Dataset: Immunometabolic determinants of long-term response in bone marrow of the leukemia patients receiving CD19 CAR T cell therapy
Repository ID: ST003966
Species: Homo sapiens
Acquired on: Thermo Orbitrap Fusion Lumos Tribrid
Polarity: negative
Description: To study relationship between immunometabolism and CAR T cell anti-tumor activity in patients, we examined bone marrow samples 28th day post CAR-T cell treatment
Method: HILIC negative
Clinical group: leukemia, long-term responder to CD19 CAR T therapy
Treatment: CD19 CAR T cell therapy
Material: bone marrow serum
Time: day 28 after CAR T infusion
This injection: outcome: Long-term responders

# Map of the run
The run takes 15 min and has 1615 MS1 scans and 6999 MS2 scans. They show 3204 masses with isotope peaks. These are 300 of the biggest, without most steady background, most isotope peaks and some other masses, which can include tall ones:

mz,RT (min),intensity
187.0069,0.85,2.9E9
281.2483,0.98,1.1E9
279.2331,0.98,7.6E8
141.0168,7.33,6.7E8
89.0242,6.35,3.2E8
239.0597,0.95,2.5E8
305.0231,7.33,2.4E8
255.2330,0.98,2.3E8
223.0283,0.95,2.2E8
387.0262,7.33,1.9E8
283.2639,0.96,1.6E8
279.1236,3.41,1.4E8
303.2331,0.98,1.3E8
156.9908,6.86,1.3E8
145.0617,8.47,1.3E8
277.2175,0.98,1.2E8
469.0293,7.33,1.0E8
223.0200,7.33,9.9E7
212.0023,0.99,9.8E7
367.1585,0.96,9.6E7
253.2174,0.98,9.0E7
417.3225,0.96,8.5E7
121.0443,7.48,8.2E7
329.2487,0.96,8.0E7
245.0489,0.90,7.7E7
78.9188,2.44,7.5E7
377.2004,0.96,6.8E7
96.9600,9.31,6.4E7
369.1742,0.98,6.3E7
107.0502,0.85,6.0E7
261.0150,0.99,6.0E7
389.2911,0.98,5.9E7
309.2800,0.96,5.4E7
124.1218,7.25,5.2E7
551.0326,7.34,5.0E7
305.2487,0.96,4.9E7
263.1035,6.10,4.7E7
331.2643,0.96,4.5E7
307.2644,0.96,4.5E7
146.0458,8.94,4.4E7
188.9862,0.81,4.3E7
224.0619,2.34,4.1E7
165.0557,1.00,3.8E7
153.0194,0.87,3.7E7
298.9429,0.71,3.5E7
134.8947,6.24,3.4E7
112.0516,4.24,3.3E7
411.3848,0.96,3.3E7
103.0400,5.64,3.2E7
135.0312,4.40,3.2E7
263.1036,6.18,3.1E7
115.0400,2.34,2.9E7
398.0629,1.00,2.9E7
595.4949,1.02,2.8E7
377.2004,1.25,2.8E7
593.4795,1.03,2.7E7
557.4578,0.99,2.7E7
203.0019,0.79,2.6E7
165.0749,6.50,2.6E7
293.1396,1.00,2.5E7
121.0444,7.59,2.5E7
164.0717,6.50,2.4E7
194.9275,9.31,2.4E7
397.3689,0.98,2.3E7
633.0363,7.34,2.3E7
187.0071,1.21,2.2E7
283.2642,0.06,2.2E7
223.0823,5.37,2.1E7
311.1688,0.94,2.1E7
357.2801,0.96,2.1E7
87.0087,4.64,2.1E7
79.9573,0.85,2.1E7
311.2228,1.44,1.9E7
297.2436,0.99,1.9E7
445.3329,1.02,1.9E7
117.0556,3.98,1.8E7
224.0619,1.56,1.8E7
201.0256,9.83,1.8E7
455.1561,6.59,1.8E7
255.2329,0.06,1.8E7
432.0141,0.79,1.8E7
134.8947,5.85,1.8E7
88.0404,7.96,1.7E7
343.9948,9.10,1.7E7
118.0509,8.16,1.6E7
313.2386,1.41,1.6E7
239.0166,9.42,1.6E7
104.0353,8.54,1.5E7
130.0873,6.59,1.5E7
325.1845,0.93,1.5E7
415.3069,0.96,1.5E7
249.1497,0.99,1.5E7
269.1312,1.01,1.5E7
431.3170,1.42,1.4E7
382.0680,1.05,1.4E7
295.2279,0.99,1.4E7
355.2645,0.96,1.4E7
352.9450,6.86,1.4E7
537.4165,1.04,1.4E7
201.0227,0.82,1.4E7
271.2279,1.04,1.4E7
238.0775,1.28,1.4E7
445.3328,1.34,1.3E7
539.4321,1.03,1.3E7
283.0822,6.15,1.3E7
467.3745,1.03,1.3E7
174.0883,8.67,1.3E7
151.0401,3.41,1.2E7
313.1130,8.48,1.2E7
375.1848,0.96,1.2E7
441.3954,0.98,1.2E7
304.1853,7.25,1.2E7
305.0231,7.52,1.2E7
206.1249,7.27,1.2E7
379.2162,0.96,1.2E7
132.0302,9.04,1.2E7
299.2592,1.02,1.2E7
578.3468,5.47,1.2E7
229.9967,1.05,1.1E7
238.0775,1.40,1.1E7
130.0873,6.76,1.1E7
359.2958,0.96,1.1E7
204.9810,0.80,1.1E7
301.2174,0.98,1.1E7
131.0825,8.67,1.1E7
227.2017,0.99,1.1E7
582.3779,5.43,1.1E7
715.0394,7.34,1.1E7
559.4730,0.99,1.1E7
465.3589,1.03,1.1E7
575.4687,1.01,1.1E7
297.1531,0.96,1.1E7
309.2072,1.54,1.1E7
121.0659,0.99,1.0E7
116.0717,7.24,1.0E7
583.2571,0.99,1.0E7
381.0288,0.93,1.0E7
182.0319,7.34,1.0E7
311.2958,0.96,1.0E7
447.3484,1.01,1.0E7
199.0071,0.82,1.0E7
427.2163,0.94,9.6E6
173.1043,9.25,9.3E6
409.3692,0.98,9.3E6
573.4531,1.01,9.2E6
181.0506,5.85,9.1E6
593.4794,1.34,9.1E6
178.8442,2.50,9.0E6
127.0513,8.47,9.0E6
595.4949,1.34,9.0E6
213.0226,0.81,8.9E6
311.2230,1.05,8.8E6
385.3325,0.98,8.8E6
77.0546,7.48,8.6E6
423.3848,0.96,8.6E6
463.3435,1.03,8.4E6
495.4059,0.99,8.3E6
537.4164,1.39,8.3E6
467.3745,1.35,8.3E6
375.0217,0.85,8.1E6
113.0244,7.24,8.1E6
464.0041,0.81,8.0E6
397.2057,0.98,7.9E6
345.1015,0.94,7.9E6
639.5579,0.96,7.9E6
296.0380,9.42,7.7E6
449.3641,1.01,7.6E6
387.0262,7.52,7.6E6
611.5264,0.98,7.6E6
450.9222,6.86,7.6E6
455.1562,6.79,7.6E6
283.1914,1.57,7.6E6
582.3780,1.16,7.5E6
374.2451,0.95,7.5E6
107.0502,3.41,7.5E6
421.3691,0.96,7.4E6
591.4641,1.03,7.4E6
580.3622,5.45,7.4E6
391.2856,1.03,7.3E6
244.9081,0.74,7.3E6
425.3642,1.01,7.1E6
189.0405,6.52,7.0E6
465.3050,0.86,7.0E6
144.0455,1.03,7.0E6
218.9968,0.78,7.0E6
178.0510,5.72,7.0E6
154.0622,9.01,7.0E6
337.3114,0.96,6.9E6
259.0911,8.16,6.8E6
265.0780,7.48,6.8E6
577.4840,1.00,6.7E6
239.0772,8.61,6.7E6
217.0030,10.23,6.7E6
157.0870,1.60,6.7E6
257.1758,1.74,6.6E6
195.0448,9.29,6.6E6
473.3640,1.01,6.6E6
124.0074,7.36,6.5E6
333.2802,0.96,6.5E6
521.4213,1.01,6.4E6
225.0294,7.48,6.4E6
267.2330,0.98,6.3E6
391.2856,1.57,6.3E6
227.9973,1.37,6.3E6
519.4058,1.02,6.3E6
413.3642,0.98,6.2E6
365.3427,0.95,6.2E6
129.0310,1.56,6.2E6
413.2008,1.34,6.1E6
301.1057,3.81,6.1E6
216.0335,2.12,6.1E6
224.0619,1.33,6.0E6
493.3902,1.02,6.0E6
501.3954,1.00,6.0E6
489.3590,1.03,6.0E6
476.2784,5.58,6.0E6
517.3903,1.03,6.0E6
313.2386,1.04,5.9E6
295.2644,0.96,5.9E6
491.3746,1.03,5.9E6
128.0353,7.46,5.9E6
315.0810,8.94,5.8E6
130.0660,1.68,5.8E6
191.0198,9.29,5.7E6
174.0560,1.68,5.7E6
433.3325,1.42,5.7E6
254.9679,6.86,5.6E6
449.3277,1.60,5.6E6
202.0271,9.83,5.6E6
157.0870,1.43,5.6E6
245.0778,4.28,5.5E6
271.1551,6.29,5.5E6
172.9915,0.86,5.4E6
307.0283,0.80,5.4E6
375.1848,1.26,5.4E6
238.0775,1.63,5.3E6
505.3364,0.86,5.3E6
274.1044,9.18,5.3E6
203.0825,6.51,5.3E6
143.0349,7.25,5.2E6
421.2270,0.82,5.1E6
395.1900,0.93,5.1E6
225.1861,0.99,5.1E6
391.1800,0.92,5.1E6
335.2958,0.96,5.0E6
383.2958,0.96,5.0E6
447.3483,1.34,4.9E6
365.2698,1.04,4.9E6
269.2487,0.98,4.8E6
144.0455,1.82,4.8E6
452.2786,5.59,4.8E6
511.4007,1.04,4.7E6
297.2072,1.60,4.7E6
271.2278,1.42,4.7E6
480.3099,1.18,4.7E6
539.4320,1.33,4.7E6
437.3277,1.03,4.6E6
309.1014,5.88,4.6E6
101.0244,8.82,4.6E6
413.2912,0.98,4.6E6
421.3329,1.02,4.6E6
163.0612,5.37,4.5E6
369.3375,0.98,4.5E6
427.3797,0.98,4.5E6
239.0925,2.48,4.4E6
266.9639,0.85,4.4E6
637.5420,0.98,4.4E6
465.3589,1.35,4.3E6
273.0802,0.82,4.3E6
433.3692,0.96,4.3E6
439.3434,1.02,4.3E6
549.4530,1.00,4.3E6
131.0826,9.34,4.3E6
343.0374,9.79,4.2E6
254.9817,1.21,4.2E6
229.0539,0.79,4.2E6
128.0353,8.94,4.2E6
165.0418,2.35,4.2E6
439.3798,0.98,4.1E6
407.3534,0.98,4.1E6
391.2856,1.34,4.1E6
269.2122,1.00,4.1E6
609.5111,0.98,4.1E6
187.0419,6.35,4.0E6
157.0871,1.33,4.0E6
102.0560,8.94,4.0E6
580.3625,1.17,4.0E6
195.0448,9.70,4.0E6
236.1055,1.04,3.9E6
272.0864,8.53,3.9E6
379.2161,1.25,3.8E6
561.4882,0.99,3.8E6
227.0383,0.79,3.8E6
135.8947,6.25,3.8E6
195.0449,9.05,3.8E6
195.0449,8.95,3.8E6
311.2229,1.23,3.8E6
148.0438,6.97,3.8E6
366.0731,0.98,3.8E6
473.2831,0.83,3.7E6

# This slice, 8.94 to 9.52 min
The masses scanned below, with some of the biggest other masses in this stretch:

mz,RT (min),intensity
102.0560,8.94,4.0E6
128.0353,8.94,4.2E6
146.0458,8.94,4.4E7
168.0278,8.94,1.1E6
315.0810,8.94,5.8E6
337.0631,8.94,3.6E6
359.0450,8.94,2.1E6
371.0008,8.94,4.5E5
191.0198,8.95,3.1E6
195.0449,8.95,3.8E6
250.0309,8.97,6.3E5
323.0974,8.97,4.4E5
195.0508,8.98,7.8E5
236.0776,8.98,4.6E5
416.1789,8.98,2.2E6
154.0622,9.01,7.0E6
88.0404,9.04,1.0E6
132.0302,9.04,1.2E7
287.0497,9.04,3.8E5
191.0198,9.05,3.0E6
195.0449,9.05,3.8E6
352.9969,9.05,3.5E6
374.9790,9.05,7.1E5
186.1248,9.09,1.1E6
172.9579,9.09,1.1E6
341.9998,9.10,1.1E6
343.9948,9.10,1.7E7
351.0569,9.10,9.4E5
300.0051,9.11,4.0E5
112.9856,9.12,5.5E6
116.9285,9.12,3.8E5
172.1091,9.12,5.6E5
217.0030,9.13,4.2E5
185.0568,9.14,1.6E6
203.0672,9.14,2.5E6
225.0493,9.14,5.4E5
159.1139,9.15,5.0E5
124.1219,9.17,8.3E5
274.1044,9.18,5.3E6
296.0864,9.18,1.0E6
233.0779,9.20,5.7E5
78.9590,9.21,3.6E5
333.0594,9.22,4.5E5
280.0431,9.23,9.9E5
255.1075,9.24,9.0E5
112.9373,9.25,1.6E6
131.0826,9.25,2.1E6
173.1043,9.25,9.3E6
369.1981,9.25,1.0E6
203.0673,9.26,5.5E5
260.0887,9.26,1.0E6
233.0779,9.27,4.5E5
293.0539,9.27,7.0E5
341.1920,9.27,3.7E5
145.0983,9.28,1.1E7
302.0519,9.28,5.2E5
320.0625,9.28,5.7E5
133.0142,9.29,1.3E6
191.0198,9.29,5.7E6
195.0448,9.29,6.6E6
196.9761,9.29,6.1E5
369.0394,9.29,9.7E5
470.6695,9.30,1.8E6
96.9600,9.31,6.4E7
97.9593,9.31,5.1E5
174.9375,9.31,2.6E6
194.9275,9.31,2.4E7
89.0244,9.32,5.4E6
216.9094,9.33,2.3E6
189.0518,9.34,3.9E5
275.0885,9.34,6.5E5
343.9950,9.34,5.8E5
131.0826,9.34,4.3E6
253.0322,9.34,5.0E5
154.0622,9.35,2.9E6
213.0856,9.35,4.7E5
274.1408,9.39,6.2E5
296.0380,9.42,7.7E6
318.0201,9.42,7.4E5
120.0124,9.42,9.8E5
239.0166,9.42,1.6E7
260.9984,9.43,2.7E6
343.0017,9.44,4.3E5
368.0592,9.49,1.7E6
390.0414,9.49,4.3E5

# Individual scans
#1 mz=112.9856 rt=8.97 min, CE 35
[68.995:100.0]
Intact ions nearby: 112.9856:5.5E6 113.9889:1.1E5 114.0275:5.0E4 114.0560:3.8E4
Tentatively Trifluoroacetic acid, O=C(O)C(F)(F)F or a related isomer (C2HF3O2, [M-H]-).
Annotated peaks: 68.995 = CF3- (CO2 lost)
Structure candidates for C2HF3O2 [M-H]-, most likely first: Trifluoroacetic acid, O=C(O)C(F)(F)F: 49% | something else: 51%

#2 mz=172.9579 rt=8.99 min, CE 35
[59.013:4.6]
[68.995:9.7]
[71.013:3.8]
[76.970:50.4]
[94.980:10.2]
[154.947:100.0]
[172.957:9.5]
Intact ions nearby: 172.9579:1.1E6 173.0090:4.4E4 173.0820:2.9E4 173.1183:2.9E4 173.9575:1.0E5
Likely inorganic or metal-containing ion.

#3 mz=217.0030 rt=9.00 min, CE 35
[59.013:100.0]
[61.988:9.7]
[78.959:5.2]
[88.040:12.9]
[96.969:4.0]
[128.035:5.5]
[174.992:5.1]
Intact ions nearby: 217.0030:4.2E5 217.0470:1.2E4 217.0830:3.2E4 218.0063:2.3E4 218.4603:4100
Small ions: 128.035 C5H6NO3-, 59.013 C2H3O2-. Ranked ion formulas (unconfirmed): C4H11O6P2- 0.32.

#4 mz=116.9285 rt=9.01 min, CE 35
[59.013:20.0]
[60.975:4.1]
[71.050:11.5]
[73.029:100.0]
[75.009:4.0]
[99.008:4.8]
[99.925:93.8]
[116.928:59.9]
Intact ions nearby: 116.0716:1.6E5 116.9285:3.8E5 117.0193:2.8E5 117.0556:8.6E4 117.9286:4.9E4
Likely inorganic or metal-containing ion. This scan alone may not settle the call. The spectrum may be mixed.

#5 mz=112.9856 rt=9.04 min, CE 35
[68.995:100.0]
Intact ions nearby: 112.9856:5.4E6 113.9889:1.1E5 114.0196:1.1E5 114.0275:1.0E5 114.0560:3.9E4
[M-H]- of C2HF3O2, probably Trifluoroacetic acid, O=C(O)C(F)(F)F. Likely class: Carboxylic acids and derivatives.
Annotated peaks: 68.995 = CF3- (CO2 lost)
Structure candidates for C2HF3O2 [M-H]-, most likely first: Trifluoroacetic acid, O=C(O)C(F)(F)F: 76% | something else: 24%

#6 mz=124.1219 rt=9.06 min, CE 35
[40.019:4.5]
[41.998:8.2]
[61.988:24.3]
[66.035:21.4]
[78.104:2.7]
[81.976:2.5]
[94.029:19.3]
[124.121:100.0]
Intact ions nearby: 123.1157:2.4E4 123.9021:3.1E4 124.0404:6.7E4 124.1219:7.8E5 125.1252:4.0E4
Unassigned.

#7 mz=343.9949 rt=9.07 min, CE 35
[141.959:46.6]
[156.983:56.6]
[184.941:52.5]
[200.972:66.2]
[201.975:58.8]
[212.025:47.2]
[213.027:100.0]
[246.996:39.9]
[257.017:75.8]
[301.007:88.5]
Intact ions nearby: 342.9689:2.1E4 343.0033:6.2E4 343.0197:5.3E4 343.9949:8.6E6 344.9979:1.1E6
Likely inorganic or metal-containing ion.

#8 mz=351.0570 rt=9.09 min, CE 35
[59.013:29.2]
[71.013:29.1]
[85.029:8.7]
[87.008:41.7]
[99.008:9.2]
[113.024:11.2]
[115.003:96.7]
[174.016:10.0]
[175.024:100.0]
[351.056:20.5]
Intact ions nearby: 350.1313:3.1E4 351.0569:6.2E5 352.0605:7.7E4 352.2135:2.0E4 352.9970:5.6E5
Ion formula C12H15O12-; adduct and structure open.
Annotated peaks: 59.013 = C2H3O2- | 71.013 = C3H3O2- | 85.029 = C4H5O2- | 87.008 = C3H3O3- | 99.008 = C4H3O3- | 113.024 = C5H5O3- | 115.003 = C4H3O4- | 174.016 = C6H6O6-• | 175.024 = C6H7O6- | 351.056 = precursor

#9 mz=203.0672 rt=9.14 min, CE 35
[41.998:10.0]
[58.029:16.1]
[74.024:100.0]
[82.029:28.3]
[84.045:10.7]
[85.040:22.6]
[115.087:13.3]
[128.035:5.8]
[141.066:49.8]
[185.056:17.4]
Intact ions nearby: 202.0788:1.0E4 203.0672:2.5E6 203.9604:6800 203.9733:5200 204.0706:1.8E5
Tentatively NC(CCC(=O)O)C(=O)NCC(=O)O or a related isomer (C7H12N2O5, [M-H]-).
Annotated peaks: 41.998 = CNO- | 58.029 = C2H4NO- | 74.024 = C2H4NO2- | 82.029 = C4H4NO- | 84.045 = C4H6NO- | 85.040 = C3H5N2O- | 115.087 = C5H11N2O- (C2O4 lost) | 128.035 = C5H6NO3- (C2H5NO2 lost) | 141.066 = C6H9N2O2- (CH2O3 lost) | 185.056 = C7H9N2O4- (H2O lost)

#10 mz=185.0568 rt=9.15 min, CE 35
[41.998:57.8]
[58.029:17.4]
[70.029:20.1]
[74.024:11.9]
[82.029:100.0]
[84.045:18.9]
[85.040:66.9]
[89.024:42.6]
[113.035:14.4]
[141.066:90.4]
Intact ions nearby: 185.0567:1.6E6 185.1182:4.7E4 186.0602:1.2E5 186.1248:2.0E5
Elutes with scan 9, and the two masses fit one molecule, C7H12N2O5, as [M-H]- there and [M-H-H2O]- here. The ion is then C7H9N2O4-.
Annotated peaks: 41.998 = CNO- | 58.029 = C2H4NO- | 70.029 = C3H4NO- | 74.024 = C2H4NO2- | 82.029 = C4H4NO- | 84.045 = C4H6NO- | 85.040 = C3H5N2O- | 89.024 = C3H5O3- (C4H4N2O lost) | 113.035 = C4H5N2O2- (C3H4O2 lost) | 141.066 = C6H9N2O2- (CO2 lost)

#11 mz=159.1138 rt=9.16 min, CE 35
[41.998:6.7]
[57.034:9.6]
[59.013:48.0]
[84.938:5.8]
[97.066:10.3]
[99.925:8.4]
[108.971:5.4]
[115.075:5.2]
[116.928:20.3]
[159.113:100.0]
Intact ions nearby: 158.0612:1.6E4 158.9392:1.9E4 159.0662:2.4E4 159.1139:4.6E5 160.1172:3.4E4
C7H15N2O2-; most likely C7H16N2O2 as [M-H]-. No structure assigned.
Annotated peaks: 41.998 = CNO- | 57.034 = C3H5O- | 59.013 = C2H3O2- | 97.066 = C6H9O- (CH6N2O lost) | 115.075 = C6H11O2- (CH4N2 lost) | 159.113 = precursor

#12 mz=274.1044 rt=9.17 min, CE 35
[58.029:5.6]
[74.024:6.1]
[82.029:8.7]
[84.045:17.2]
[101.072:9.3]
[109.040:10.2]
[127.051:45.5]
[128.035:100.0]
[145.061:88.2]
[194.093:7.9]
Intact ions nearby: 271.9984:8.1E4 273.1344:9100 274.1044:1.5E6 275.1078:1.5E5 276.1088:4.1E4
Ion formula C10H16N3O6-; adduct and structure open.
Annotated peaks: 58.029 = C2H4NO- | 74.024 = C2H4NO2- | 82.029 = C4H4NO- | 84.045 = C4H6NO- | 101.072 = C4H9N2O- | 109.040 = C5H5N2O- | 127.051 = C5H7N2O2- | 128.035 = C5H6NO3- | 145.061 = C5H9N2O3- | 194.093 = C9H12N3O2- (CH4O4 lost)

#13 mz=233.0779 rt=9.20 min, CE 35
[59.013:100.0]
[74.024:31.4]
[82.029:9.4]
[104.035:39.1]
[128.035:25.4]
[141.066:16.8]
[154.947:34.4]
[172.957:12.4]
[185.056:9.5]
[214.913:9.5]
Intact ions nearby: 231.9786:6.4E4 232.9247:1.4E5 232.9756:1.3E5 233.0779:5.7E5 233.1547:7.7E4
Ion formula C8H13N2O6-; adduct and structure open. Likely class: Carboxylic acids and derivatives.
Annotated peaks: 59.013 = C2H3O2- | 74.024 = C2H4NO2- | 82.029 = C4H4NO- | 104.035 = C3H6NO3- | 128.035 = C5H6NO3- | 141.066 = C6H9N2O2- (C2H4O4 lost) | 185.056 = C7H9N2O4- (CH4O2 lost)

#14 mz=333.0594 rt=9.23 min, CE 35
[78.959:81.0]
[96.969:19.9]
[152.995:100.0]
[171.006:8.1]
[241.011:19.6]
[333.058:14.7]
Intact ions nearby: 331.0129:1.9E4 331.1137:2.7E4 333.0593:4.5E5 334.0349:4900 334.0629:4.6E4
C9H18O11P-; most likely C9H19O11P as [M-H]-. No structure assigned.
Annotated peaks: 78.959 = O3P- | 96.969 = H2O4P- | 152.995 = C3H6O5P- | 171.006 = C3H8O6P- | 241.011 = C6H10O8P- (C3H8O3 lost) | 333.058 = precursor
Structure candidates for C9H19O11P [M-H]-, most likely first: Glycerylphosphoinositol, O=P(O)(OCC(O)CO)OC1C(O)C(O)C(O)C(O)C1O: 38% | O=P(O)(OCC(O)CO)OC1OC(CO)C(O)C(O)C1O: 5% | O=P(O)(OC(CO)CO)OC1C(O)C(O)C(O)C(O)C1O (in silico): 3% | something else: 54%

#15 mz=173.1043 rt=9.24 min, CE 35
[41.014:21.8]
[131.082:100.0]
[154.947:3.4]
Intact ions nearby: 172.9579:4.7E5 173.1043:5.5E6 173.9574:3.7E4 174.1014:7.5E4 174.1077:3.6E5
Ion formula C6H13N4O2-; adduct and structure open. Likely class: Carboxylic acids and derivatives.
Annotated peaks: 131.082 = C5H11N2O2- (CH2N2 lost)

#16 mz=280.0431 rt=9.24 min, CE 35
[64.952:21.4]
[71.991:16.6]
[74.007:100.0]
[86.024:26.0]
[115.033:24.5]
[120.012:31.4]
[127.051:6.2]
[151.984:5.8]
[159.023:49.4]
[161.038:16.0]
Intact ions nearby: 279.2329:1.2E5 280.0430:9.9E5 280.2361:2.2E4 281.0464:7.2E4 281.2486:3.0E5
Ion formula C8H14N3O4S2-; adduct and structure open.
Annotated peaks: 64.952 = HS2- | 71.991 = C2H2NS- | 74.007 = C2H4NS- | 86.024 = C3H4NO2- | 115.033 = C4H7N2S- | 120.012 = C3H6NO2S- | 127.051 = C5H7N2O2- | 151.984 = C3H6NO2S2- | 159.023 = C5H7N2O2S- | 161.038 = C5H9N2O2S-

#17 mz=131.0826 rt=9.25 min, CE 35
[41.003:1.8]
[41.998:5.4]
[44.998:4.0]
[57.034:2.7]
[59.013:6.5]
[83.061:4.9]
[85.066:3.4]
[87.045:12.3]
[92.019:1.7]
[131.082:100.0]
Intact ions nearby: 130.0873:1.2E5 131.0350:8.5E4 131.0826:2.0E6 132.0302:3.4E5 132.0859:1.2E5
Comes out with scan 15, whose fragments include this mass, so it may be a piece broken off in the ion source. Without that clue: Ion formula C5H11N2O2-; adduct and structure open.
Annotated peaks: 41.003 = C2HO- (C3H10N2O lost) | 41.998 = CNO- (C4H11NO lost) | 44.998 = CHO2- (C4H10N2 lost) | 57.034 = C3H5O- (C2H6N2O lost) | 59.013 = C2H3O2- (C3H8N2 lost) | 83.061 = C4H7N2- (CH4O2 lost) | 87.045 = C4H7O2- (CH4N2 lost) | 131.082 = precursor

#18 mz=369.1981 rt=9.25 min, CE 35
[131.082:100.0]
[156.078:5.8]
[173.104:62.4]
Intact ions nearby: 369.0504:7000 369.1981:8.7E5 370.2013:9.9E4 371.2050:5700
Appears at about the same time as scan 15, and the two masses fit one molecule, C6H14N4O2, as [M-H]- there and [2M+Na-2H]- here. So this ion is probably C12H26N8NaO4-.
Annotated peaks: 131.082 = C5H11N2O2-

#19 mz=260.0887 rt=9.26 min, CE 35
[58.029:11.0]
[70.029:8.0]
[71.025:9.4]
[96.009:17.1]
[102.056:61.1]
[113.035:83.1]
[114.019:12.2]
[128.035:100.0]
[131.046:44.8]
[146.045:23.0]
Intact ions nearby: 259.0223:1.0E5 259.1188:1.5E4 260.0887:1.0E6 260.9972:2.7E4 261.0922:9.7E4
Ion formula C9H14N3O6-; adduct and structure open.
Annotated peaks: 58.029 = C2H4NO- | 70.029 = C3H4NO- | 71.025 = C2H3N2O- | 96.009 = C4H2NO2- | 102.056 = C4H8NO2- | 113.035 = C4H5N2O2- | 114.019 = C4H4NO3- | 128.035 = C5H6NO3- | 131.046 = C4H7N2O3- | 146.045 = C5H8NO4-

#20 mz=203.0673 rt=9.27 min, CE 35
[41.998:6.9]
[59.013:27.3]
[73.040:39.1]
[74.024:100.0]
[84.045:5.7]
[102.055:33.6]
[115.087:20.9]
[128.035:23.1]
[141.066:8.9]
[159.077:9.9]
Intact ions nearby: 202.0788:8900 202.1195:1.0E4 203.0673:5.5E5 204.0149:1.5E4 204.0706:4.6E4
Ion formula C7H11N2O5-; adduct and structure open.
Annotated peaks: 41.998 = CNO- | 59.013 = C2H3O2- | 73.040 = C2H5N2O- | 74.024 = C2H4NO2- | 84.045 = C4H6NO- | 102.055 = C4H8NO2- | 115.087 = C5H11N2O- (C2O4 lost) | 128.035 = C5H6NO3- (C2H5NO2 lost) | 141.066 = C6H9N2O2- (CH2O3 lost) | 159.077 = C6H11N2O3- (CO2 lost)

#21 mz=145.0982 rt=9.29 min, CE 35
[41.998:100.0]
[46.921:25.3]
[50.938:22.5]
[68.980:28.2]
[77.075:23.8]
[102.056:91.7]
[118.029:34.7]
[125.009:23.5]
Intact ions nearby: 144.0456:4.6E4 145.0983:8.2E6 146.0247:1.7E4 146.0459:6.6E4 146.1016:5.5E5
Ion formula C6H13N2O2-; adduct and structure open.
Annotated peaks: 41.998 = CNO- | 102.056 = C4H8NO2- (C2H5N lost)

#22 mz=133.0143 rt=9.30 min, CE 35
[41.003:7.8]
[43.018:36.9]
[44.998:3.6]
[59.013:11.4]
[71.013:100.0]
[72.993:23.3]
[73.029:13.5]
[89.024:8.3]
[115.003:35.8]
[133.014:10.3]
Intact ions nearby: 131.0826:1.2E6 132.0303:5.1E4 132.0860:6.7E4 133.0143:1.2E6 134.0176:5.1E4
[M-H]- of Malic acid (C4H6O5); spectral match. O=C(O)CC(O)C(=O)O.
Annotated peaks: 41.003 = C2HO- (C2H4O4 lost) | 43.018 = C2H3O- (C2H2O4 lost) | 44.998 = CHO2- (C3H4O3 lost) | 59.013 = C2H3O2- acetate or sugar cross-ring ion | 71.013 = C3H3O2- (CH2O3 lost) | 72.993 = C2HO3- (C2H4O2 lost) | 89.024 = C3H5O3- (CO2 lost) | 115.003 = C4H3O4- (H2O lost) | 133.014 = precursor

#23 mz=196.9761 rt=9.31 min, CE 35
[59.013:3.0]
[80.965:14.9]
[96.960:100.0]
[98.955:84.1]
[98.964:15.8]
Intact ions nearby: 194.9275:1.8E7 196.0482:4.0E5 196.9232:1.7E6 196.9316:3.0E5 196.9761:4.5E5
Tentative composition C4H5O7S-. The spectrum may be mixed.
Annotated peaks: 80.965 = HO3S- | 96.960 = HO4S-

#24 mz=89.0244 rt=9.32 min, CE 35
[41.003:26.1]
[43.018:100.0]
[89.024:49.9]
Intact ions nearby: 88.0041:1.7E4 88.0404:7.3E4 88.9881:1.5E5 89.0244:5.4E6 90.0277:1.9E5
Ion formula C3H5O3-; adduct and structure open.
Annotated peaks: 41.003 = C2HO- (CH4O2 lost) | 43.018 = C2H3O- (CH2O2 lost) | 89.024 = precursor

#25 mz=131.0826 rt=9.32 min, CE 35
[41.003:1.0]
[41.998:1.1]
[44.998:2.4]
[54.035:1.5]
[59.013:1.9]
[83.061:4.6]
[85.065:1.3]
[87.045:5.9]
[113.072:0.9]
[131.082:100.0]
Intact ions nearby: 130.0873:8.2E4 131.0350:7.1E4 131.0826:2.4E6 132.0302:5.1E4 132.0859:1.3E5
Ion formula C5H11N2O2-; adduct and structure open.
Annotated peaks: 41.003 = C2HO- (C3H10N2O lost) | 41.998 = CNO- (C4H11NO lost) | 44.998 = CHO2- (C4H10N2 lost) | 54.035 = C3H4N- (C2H7NO2 lost) | 59.013 = C2H3O2- (C3H8N2 lost) | 83.061 = C4H7N2- (CH4O2 lost) | 87.045 = C4H7O2- (CH4N2 lost) | 113.072 = C5H9N2O- (H2O lost) | 131.082 = precursor

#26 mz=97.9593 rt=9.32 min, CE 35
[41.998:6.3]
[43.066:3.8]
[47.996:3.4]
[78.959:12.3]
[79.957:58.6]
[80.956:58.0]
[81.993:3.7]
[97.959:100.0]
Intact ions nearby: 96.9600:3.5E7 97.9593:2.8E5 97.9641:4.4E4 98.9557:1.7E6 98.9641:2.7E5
Likely inorganic or metal-containing ion.

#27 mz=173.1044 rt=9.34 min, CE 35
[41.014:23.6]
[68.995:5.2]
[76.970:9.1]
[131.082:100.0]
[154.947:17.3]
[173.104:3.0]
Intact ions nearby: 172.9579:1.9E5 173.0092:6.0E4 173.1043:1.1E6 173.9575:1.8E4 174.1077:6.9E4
Ion formula C6H13N4O2-; adduct and structure open. Likely class: Carboxylic acids and derivatives.
Annotated peaks: 131.082 = C5H11N2O2- (CH2N2 lost) | 173.104 = precursor

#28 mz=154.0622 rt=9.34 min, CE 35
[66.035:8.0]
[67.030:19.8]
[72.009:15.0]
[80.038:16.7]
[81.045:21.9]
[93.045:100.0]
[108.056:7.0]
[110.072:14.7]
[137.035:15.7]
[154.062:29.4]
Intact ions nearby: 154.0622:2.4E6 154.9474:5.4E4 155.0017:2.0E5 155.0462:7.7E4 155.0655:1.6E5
histidine, C6H9N3O2, [M-H]-, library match (level 2). SMILES O=C(O)C(N)Cc1cnc[nH]1.
Annotated peaks: 66.035 = C4H4N- (C2H4N2O2 lost) | 67.030 = C3H3N2- (C3H5NO2 lost) | 72.009 = C2H2NO2- (C4H6N2 lost) | 80.038 = C4H4N2-• | 81.045 = C4H5N2- (C2H3NO2 lost) | 93.045 = C5H5N2- (CH3NO2 lost) | 108.056 = C5H6N3- (CH2O2 lost) | 110.072 = C5H8N3- (CO2 lost) | 137.035 = C6H5N2O2- (NH3 lost) | 154.062 = precursor

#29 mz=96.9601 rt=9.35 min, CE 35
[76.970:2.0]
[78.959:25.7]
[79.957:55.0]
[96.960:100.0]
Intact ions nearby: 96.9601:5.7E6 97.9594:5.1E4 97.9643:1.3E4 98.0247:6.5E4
Ion formula HO4S-; adduct and structure open. May be an in-source fragment.

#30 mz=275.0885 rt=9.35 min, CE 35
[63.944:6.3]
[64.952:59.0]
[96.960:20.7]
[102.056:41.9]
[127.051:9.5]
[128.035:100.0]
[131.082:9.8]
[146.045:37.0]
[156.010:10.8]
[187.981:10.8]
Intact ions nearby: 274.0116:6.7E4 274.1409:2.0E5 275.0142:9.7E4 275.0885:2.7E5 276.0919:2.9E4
Mass differences fit C5H7NO3 to 146.045. Small ions: 146.045 C5H8NO4-, 131.082 C5H11N2O2-, 128.035 C5H6NO3-, 127.051 C5H7N2O2-, 102.056 C4H8NO2-.

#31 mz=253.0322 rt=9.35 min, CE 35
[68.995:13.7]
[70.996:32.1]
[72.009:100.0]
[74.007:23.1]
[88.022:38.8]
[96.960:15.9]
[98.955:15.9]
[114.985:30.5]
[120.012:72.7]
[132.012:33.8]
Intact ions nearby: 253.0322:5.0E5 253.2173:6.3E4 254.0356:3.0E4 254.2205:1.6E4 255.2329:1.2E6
Ion formula C7H13N2O4S2-; adduct and structure open. Likely class: Carboxylic acids and derivatives.
Annotated peaks: 70.996 = C3H3S- | 72.009 = C2H2NO2- | 74.007 = C2H4NS- | 88.022 = C3H6NS- | 96.960 = HO4S- | 114.985 = C4H3O2S- | 120.012 = C3H6NO2S- | 132.012 = C4H6NO2S-

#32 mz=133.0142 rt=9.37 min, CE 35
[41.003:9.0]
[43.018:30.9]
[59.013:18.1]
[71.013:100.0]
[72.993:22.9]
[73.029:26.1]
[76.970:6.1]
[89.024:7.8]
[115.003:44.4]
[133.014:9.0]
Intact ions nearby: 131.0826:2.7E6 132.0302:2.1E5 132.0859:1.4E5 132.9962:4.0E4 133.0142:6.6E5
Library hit: Malic acid; C4H6O5; [M-H]-; O=C(O)CC(O)C(=O)O.
Annotated peaks: 41.003 = C2HO- (C2H4O4 lost) | 43.018 = C2H3O- (C2H2O4 lost) | 59.013 = C2H3O2- acetate or sugar cross-ring ion | 71.013 = C3H3O2- (CH2O3 lost) | 72.993 = C2HO3- (C2H4O2 lost) | 89.024 = C3H5O3- (CO2 lost) | 115.003 = C4H3O4- (H2O lost) | 133.014 = precursor

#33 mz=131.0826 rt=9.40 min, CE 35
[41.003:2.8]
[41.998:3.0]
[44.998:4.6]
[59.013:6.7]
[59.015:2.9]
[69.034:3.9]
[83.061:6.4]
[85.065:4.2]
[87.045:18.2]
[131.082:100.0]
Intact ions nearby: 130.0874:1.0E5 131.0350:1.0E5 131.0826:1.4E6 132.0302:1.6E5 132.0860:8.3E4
Ion formula C5H11N2O2-; adduct and structure open.
Annotated peaks: 41.003 = C2HO- (C3H10N2O lost) | 41.998 = CNO- (C4H11NO lost) | 44.998 = CHO2- (C4H10N2 lost) | 59.013 = C2H3O2- (C3H8N2 lost) | 69.034 = C4H5O- (CH6N2O lost) | 83.061 = C4H7N2- (CH4O2 lost) | 87.045 = C4H7O2- (CH4N2 lost) | 131.082 = precursor

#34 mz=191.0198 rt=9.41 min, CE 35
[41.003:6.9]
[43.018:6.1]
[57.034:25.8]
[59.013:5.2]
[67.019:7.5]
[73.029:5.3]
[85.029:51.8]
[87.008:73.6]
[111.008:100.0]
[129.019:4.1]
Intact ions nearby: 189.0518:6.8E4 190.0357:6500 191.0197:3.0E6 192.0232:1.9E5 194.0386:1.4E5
Putatively Citric acid (C6H8O7, [M-H]-): O=C(O)CC(O)(CC(=O)O)C(=O)O.
Annotated peaks: 41.003 = C2HO- | 43.018 = C2H3O- | 57.034 = C3H5O- | 59.013 = C2H3O2- acetate or sugar cross-ring ion | 67.019 = C4H3O- | 85.029 = C4H5O2- | 87.008 = C3H3O3- | 111.008 = C5H3O3- (CH4O4 lost) | 129.019 = C5H5O4- (CH2O3 lost)

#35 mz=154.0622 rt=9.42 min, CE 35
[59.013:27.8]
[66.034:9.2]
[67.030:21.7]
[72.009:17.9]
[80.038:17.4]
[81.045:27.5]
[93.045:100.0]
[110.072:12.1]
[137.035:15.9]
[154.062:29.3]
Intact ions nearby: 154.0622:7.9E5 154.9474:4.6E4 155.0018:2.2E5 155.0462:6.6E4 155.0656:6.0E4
Putatively histidine (C6H9N3O2, [M-H]-): NC(Cc1cnc[nH]1)C(=O)O.
Annotated peaks: 66.034 = C4H4N- (C2H4N2O2 lost) | 67.030 = C3H3N2- (C3H5NO2 lost) | 72.009 = C2H2NO2- (C4H6N2 lost) | 80.038 = C4H4N2-• | 81.045 = C4H5N2- (C2H3NO2 lost) | 93.045 = C5H5N2- (CH3NO2 lost) | 110.072 = C5H8N3- (CO2 lost) | 137.035 = C6H5N2O2- (NH3 lost) | 154.062 = precursor

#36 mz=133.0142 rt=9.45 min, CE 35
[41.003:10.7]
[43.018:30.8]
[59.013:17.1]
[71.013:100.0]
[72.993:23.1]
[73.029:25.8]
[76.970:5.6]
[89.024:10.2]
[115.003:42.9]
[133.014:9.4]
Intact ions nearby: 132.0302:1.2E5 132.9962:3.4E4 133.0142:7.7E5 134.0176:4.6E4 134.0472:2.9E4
Malic acid, C4H6O5, [M-H]-, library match (level 2). SMILES O=C(O)CC(O)C(=O)O.
Annotated peaks: 41.003 = C2HO- (C2H4O4 lost) | 43.018 = C2H3O- (C2H2O4 lost) | 59.013 = C2H3O2- acetate or sugar cross-ring ion | 71.013 = C3H3O2- (CH2O3 lost) | 72.993 = C2HO3- (C2H4O2 lost) | 89.024 = C3H5O3- (CO2 lost) | 115.003 = C4H3O4- (H2O lost) | 133.014 = precursor

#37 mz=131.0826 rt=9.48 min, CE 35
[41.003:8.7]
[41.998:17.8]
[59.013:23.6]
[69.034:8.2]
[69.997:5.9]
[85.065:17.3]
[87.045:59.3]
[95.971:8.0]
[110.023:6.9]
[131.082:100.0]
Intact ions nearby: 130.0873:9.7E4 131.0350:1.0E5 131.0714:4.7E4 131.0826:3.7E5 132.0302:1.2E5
Ion formula C5H11N2O2-; adduct and structure open.
Annotated peaks: 41.003 = C2HO- (C3H10N2O lost) | 41.998 = CNO- (C4H11NO lost) | 59.013 = C2H3O2- (C3H8N2 lost) | 69.034 = C4H5O- (CH6N2O lost) | 87.045 = C4H7O2- (CH4N2 lost) | 131.082 = precursor

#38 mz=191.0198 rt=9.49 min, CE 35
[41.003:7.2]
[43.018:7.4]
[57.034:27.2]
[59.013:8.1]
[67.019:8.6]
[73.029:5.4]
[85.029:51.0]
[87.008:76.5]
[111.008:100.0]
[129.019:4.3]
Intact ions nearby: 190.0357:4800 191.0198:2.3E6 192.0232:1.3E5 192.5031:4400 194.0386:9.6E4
Level 2: Citric acid | C6H8O7 | [M-H]- | O=C(O)CC(O)(CC(=O)O)C(=O)O Stereochemistry is not determined.
Annotated peaks: 41.003 = C2HO- | 43.018 = C2H3O- | 57.034 = C3H5O- | 59.013 = C2H3O2- acetate or sugar cross-ring ion | 67.019 = C4H3O- | 85.029 = C4H5O2- | 87.008 = C3H3O3- | 111.008 = C5H3O3- (CH4O4 lost) | 129.019 = C5H5O4- (CH2O3 lost)

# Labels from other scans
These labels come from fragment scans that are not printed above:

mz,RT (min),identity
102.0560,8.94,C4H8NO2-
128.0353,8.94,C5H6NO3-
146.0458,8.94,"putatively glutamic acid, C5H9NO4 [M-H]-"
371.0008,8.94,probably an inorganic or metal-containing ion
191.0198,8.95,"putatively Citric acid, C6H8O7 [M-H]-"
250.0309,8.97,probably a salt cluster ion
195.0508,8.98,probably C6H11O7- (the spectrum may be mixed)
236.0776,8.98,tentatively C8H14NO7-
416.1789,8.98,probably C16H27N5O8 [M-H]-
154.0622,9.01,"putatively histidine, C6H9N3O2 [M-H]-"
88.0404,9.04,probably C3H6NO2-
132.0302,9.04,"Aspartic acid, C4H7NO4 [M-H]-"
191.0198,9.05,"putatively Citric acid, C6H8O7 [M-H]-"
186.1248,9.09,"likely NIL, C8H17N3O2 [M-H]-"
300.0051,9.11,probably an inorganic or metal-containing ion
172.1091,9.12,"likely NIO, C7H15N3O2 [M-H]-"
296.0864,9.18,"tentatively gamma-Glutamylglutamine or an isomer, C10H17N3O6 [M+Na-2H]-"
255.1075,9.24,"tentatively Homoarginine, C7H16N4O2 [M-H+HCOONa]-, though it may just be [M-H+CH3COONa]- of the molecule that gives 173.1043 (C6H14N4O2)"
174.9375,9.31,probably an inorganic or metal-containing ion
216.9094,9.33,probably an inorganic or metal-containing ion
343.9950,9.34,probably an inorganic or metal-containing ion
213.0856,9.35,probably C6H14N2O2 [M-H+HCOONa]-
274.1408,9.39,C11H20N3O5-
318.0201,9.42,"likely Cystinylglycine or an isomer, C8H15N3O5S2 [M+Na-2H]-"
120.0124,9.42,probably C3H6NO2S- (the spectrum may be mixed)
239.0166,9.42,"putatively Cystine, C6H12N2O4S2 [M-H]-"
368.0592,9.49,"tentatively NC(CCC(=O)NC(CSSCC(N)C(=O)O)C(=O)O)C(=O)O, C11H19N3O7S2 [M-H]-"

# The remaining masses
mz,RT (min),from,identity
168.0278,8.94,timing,probably [M+Na-2H]- of the molecule that gives 146.0458 (putatively glutamic acid)
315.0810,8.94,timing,probably [2M+Na-2H]- of the molecule that gives 146.0458 (putatively glutamic acid)
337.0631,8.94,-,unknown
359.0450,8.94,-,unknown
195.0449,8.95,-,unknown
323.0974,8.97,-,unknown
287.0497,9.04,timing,probably [2M+Na-2H]- of the molecule that gives 132.0302 (Aspartic acid)
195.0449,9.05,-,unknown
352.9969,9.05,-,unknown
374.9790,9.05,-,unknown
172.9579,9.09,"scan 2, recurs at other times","probably an inorganic or metal-containing ion (perhaps background, or a peak's tail)"
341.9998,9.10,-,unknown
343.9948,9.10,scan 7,probably an inorganic or metal-containing ion
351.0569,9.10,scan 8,C12H15O12-
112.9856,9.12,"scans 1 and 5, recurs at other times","likely Trifluoroacetic acid, C2HF3O2 [M-H]-, usually a lab contaminant (perhaps background, or a peak's tail)"
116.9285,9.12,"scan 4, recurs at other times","probably an inorganic or metal-containing ion (perhaps background, or a peak's tail)"
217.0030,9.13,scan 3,unknown
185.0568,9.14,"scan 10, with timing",probably [M-H-H2O]- of the molecule that gives 203.0672 (tentatively NC(CCC(=O)O)C(=O)NCC(=O)O or an isomer)
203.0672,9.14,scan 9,"tentatively NC(CCC(=O)O)C(=O)NCC(=O)O or an isomer, C7H12N2O5 [M-H]-"
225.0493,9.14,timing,probably [M+Na-2H]- of the molecule that gives 203.0672 (tentatively NC(CCC(=O)O)C(=O)NCC(=O)O or an isomer)
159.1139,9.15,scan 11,probably C7H16N2O2 [M-H]-
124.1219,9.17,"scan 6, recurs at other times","unknown (perhaps background, or a peak's tail)"
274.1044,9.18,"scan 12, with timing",probably [M-H]- of the molecule that gives 296.0864 (tentatively gamma-Glutamylglutamine or an isomer)
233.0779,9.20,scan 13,C8H13N2O6-
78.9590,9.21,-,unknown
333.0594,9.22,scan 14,probably C9H19O11P [M-H]-
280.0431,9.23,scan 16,C8H14N3O4S2-
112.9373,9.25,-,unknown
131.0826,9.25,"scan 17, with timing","C5H11N2O2-, probably an in-source fragment of the molecule that gives 173.1043 (C6H14N4O2)"
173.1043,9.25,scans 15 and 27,"C6H13N4O2-, which with 369.1981 and 131.0826 fits [M-H]- of C6H14N4O2"
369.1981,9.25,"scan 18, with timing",probably [2M+Na-2H]- of the molecule that gives 173.1043 (C6H14N4O2)
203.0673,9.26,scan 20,C7H11N2O5-
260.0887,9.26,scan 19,C9H14N3O6-
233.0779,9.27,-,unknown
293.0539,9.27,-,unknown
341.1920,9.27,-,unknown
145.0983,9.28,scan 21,C6H13N2O2-
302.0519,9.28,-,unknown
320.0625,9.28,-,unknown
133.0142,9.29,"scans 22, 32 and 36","putatively Malic acid, C4H6O5 [M-H]-"
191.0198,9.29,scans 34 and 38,"putatively Citric acid, C6H8O7 [M-H]-"
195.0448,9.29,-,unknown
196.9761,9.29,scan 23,tentatively C4H5O7S- (the spectrum may be mixed)
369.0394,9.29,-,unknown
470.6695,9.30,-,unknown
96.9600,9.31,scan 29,probably HO4S-
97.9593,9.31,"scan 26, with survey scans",probably an isotope peak of 96.9600
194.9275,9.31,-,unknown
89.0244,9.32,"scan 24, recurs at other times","C3H5O3- (perhaps background, or a peak's tail)"
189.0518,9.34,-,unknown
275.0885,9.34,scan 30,unknown
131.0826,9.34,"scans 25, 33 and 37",C5H11N2O2-
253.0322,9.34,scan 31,C7H13N2O4S2-
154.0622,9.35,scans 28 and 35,"putatively histidine, C6H9N3O2 [M-H]-"
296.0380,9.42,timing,probably [M-H]- of the molecule that gives 318.0201 (likely Cystinylglycine or an isomer)
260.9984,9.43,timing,probably [M+Na-2H]- of the molecule that gives 239.0166 (putatively Cystine)
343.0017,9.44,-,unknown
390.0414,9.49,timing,probably [M+Na-2H]- of the molecule that gives 368.0592 (tentatively NC(CCC(=O)NC(CSSCC(N)C(=O)O)C(=O)O)C(=O)O)

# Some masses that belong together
- At 8.94 min, 3 masses probably come from one molecule, putatively glutamic acid (C5H9NO4): 146.0458 [M-H]-, 168.0278 [M+Na-2H]- and 315.0810 [2M+Na-2H]-.
- At 9.04 min, 2 masses probably come from one molecule, Aspartic acid (C4H7NO4): 132.0302 [M-H]- and 287.0497 [2M+Na-2H]-.
- At 9.14 min, 3 masses probably come from one molecule, tentatively NC(CCC(=O)O)C(=O)NCC(=O)O or an isomer (C7H12N2O5): 203.0672 [M-H]-, 225.0493 [M+Na-2H]- and 185.0568 [M-H-H2O]-.
- At 9.18 min, 2 masses probably come from one molecule, tentatively gamma-Glutamylglutamine or an isomer (C10H17N3O6): 296.0864 [M+Na-2H]- and 274.1044 [M-H]-.
- At 9.25 min, 3 masses probably come from one molecule, C6H14N4O2: 173.1043 [M-H]-, 369.1981 [2M+Na-2H]- and 131.0826 fragment.
- At 9.42 min, 2 masses probably come from one molecule, likely Cystinylglycine or an isomer (C8H15N3O5S2): 318.0201 [M+Na-2H]- and 296.0380 [M-H]-.
- At 9.42 min, 2 masses probably come from one molecule, putatively Cystine (C6H12N2O4S2): 239.0166 [M-H]- and 260.9984 [M+Na-2H]-.
- At 9.49 min, 2 masses probably come from one molecule, tentatively NC(CCC(=O)NC(CSSCC(N)C(=O)O)C(=O)O)C(=O)O (C11H19N3O7S2): 368.0592 [M-H]- and 390.0414 [M+Na-2H]-.